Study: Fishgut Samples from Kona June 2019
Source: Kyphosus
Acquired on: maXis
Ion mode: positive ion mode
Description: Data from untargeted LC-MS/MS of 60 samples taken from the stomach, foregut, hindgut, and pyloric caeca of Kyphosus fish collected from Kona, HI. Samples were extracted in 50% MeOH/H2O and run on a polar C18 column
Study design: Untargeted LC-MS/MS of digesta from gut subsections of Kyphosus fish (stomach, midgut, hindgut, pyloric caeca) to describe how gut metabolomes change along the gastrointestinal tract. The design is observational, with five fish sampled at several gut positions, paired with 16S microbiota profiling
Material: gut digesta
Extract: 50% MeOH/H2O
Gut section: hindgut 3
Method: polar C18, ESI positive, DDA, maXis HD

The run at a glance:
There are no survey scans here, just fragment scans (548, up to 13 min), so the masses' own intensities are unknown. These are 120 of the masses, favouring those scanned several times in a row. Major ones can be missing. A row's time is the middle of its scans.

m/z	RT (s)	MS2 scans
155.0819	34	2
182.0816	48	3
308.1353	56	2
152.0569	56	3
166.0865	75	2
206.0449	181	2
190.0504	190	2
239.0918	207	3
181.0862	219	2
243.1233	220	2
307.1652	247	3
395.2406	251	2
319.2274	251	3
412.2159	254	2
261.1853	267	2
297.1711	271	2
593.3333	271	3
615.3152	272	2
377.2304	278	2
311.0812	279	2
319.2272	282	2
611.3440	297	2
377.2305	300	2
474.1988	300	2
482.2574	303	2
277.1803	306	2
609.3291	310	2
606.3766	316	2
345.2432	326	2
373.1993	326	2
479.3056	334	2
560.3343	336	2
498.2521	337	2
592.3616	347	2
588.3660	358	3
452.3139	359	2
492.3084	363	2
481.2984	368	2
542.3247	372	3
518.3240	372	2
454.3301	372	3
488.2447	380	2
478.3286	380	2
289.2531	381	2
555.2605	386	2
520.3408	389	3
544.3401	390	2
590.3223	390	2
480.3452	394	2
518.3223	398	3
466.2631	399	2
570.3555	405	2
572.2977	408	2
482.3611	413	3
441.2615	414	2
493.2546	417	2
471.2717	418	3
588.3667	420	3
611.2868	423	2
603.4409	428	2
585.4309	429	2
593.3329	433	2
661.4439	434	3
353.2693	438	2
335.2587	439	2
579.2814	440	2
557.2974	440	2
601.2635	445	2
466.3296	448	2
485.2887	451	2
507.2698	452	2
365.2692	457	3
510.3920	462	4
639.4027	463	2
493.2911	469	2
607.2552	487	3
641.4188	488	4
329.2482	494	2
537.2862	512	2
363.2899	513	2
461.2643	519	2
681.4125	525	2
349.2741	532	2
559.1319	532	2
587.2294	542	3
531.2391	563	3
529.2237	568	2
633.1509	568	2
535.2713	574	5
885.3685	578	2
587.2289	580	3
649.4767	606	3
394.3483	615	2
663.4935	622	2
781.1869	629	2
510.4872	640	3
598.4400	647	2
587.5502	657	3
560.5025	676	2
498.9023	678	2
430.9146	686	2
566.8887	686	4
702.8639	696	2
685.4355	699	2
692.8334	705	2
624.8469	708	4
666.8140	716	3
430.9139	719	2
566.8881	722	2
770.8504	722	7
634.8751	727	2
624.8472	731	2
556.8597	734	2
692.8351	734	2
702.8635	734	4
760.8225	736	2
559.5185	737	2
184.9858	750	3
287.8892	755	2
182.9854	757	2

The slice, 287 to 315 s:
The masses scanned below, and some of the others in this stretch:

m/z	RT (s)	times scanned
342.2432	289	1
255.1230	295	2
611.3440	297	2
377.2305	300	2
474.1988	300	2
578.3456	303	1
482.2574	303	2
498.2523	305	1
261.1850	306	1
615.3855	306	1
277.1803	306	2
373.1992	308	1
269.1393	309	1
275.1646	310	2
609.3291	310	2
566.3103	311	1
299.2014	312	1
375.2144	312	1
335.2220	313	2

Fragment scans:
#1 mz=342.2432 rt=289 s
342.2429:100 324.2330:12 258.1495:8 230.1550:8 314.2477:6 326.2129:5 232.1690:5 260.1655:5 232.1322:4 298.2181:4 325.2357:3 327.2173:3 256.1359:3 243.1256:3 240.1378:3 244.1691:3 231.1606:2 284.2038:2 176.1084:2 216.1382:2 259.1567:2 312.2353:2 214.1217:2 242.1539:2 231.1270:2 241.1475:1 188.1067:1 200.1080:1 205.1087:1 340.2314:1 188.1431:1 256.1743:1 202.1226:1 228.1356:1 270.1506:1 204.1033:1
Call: Ion C22H32NO2+, likely [M+H]+ of C22H31NO2; structure open.

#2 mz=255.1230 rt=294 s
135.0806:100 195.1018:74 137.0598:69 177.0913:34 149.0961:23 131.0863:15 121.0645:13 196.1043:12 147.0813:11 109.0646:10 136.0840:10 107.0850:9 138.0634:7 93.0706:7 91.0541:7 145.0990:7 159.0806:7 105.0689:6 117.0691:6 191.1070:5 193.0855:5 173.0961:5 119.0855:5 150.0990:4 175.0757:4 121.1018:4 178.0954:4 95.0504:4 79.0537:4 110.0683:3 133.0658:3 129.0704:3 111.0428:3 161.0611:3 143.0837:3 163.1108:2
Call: Ion C13H19O5+, likely [M+H]+ of C13H18O5; structure open.
Chance of each structure for C13H18O5 [M+H]+: 3,4-dimethyl-5-carboxyethyl-2-furanbutanoic acid, Cc1c(CCCC(=O)O)oc(CCC(=O)O)c1C 0.26 | 4-methyl-5-carboxyethyl-2-furanpentanoic acid, Cc1cc(CCCCC(=O)O)oc1CCC(=O)O 0.11 | CC1CCC2CC(=O)OC3OC4CCC1C23OO4 0.09 | CC12CCC3CCCC4CC(=O)OC(O1)C34OO2 0.05 | CC12OCCC3(CCCC4CC(=O)OCC43O1)O2 0.04 | not listed 0.45

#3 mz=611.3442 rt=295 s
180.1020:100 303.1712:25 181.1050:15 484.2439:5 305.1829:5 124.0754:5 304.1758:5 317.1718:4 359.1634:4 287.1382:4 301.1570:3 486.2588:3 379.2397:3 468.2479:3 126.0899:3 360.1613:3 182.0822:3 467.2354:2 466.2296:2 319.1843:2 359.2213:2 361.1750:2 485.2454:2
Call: Ion C33H47N4O7+, likely [M+H]+ of C33H46N4O7; structure open. Class: Tetrapyrroles and derivatives.

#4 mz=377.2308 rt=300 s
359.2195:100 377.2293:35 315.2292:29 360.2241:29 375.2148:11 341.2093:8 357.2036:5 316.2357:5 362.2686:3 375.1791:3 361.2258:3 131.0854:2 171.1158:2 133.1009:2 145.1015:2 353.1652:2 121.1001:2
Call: Mass differences fit H2O to 359.2195. Assigned ions: 359.2195 C20H32NaO4+, 315.2292 C19H32NaO2+. Tentatively dinoprost, CCCCCC(O)C=CC1C(O)CC(O)C1CC=CCCCC(=O)O (C20H34O5, [M+Na]+).
Chance of each structure for C20H34O5 [M+Na]+: dinoprost, CCCCCC(O)C=CC1C(O)CC(O)C1CC=CCCCC(=O)O 0.64 | 5-F2c-IsoP, CCCCCC=CCC1C(O)CC(O)C1C=CC(O)CCCC(=O)O 0.05 | CCCCCC1C(=O)CC(O)C1C=CC(O)CCCCCCC(=O)O 0.04 | CCC(O)C=CC1C(O)CC(O)C1CC=CCCCCCCC(=O)O 0.04 | not listed 0.23

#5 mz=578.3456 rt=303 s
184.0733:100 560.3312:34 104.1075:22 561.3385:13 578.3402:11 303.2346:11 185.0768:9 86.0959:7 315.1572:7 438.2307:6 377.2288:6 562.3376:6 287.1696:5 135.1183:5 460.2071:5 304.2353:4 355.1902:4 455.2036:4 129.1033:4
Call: Tentatively the lipid LPC 20:3;O2 (C28H52NO9P, [M+H]+). This scan alone may not settle the call.

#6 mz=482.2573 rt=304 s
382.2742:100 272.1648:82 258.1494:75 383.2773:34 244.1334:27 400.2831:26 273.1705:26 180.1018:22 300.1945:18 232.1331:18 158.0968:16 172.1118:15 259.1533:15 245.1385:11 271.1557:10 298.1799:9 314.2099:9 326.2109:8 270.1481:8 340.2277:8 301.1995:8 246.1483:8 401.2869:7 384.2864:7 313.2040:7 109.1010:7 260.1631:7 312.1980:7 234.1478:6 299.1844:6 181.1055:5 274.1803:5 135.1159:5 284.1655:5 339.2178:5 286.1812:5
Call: By mass alone: 172.1118 C12H14N+, 158.0968 C11H12N+, 109.1010 C8H13+. No formula scored well. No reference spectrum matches.

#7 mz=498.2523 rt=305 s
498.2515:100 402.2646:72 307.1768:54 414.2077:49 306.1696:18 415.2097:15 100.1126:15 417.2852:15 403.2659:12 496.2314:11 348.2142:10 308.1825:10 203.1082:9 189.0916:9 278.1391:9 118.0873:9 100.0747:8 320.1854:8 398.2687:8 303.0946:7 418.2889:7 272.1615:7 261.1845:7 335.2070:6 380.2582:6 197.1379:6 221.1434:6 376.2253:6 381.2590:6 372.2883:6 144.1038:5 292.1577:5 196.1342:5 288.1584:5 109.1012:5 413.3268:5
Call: By mass alone: 109.1012 C8H13+, 100.1126 C6H14N+. No formula scored well. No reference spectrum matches.

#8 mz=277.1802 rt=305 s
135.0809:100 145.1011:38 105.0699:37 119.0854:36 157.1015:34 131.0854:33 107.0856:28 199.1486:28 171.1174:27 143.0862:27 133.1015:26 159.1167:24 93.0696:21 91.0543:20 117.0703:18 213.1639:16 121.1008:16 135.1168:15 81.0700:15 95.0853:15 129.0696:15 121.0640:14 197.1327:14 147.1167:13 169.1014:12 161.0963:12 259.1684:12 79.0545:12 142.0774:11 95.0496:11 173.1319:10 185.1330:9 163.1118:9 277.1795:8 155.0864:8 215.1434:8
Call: Ion formula C17H25O3+; adduct and structure open.
Chance of each structure for C17H24O3 [M+H]+: CC12CC34CCC5OC(=O)CCC5(C)C3C(CC1C4)O2 0.18 | CC#CCC(C)C(O)C=CC1C(C)CC2OC(=O)CC21 0.06 | not listed 0.76

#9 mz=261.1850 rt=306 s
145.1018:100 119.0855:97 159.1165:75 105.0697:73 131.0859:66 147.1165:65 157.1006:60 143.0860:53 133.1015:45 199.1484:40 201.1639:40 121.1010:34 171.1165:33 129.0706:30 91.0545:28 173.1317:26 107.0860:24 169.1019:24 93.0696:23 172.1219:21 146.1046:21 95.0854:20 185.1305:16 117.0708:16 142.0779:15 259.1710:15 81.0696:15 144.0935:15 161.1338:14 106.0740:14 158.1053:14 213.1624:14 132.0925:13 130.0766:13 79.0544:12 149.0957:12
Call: Ion formula C17H25O2+; adduct and structure open.

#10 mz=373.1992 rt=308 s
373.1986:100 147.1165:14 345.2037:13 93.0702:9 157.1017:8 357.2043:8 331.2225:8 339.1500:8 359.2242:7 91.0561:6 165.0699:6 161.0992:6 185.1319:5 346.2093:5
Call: Fragment formulas: 345.2037 C19H30NaO4+, 147.1165 C11H15+. Ion formula C20H30NaO5+; adduct and structure open.

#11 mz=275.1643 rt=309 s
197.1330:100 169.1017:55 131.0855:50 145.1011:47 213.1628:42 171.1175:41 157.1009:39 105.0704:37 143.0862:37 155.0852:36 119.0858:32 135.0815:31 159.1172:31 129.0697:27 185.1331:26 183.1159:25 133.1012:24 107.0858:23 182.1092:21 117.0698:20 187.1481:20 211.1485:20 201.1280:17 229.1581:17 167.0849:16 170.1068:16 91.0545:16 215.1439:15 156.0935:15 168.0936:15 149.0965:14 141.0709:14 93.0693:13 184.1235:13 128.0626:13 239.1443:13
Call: Ion formula C17H23O3+; adduct and structure open.

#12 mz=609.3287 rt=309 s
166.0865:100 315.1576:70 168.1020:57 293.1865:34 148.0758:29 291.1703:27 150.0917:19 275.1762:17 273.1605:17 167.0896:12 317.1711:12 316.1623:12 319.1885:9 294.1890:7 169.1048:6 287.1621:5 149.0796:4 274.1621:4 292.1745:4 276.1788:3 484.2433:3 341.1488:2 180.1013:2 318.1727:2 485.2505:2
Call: Best ion formula, uncertain: C33H45N4O7+. This scan alone may not settle the call.

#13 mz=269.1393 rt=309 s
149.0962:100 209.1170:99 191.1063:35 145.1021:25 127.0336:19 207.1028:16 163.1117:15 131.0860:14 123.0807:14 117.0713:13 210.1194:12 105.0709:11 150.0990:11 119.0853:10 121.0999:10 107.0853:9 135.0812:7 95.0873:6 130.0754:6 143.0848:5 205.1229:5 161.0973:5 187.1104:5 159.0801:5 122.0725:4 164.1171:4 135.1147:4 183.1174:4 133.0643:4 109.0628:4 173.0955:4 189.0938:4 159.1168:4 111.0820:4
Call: Ion C14H21O5+, likely [M+H]+ of C14H20O5; structure open.
Chance of each structure for C14H20O5 [M+H]+: 3,4-dimethyl-5-carboxyethyl-2-furanpentanoic acid, Cc1c(CCCCC(=O)O)oc(CCC(=O)O)c1C 0.38 | CC(=O)C1CCC(C)C2CCC3(C)OOC12C(=O)O3 0.10 | 2-[2-(carboxymethyl)-5-hydroxy-2-adamantyl]acetic acid, O=C(O)CC1(CC(=O)O)C2CC3CC1CC(O)(C3)C2 0.05 | CC1CCC2CC(=O)OC3OC4(C)CCC1C23OO4 0.04 | not listed 0.43

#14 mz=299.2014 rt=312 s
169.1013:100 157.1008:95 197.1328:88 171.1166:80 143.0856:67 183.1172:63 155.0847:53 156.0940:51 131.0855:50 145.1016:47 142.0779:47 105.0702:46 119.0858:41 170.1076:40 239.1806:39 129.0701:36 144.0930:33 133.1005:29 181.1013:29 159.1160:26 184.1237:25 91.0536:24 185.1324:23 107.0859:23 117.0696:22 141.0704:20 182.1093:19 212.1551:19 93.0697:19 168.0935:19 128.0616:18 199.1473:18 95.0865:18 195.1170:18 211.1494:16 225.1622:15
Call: Ion formula C20H27O2+; adduct and structure open.

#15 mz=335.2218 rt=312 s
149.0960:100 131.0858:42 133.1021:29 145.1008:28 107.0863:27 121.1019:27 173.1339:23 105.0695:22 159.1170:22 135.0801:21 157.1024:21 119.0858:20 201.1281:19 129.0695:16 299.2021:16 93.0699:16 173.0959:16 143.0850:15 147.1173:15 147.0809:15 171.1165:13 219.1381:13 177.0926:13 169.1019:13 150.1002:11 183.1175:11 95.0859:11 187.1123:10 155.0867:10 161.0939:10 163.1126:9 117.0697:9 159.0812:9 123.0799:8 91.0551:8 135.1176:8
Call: Fragment formulas: 149.0960 C10H13O+, 145.1008 C11H13+, 133.1021 C10H13+, 131.0858 C10H11+, 121.1019 C9H13+, 107.0863 C8H11+. Ion C20H31O4+, likely [M+H]+ of C20H30O4; structure open.

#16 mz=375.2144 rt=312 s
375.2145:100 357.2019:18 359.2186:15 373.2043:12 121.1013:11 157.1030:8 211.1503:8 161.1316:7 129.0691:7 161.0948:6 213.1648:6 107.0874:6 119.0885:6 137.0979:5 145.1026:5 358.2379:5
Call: Ion C20H32NaO5+, likely [M+Na]+ of C20H32O5; structure open.

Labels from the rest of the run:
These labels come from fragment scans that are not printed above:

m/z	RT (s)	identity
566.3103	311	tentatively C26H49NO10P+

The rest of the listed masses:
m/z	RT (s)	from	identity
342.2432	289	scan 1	probably C22H31NO2 [M+H]+
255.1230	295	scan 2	probably C13H18O5 [M+H]+
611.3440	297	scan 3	probably C33H46N4O7 [M+H]+
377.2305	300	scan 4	tentatively dinoprost, C20H34O5 [M+Na]+
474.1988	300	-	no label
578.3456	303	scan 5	tentatively LPC 20:3;O2, C28H52NO9P [M+H]+
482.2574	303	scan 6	no label
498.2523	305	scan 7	no label
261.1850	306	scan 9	C17H25O2+
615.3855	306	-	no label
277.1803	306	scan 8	C17H25O3+
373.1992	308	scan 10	C20H30NaO5+
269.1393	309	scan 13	probably C14H20O5 [M+H]+
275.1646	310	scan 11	C17H23O3+
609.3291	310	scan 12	tentatively C33H45N4O7+
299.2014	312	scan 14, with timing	probably [M+H-2H2O]+ of the molecule that gives 335.2220 (C20H30O4)
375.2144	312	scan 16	probably C20H32O5 [M+Na]+
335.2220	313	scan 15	probably C20H30O4 [M+H]+

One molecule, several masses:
- At 313 s, 2 masses probably come from one molecule, C20H30O4: 335.2220 [M+H]+ and 299.2014 [M+H-2H2O]+.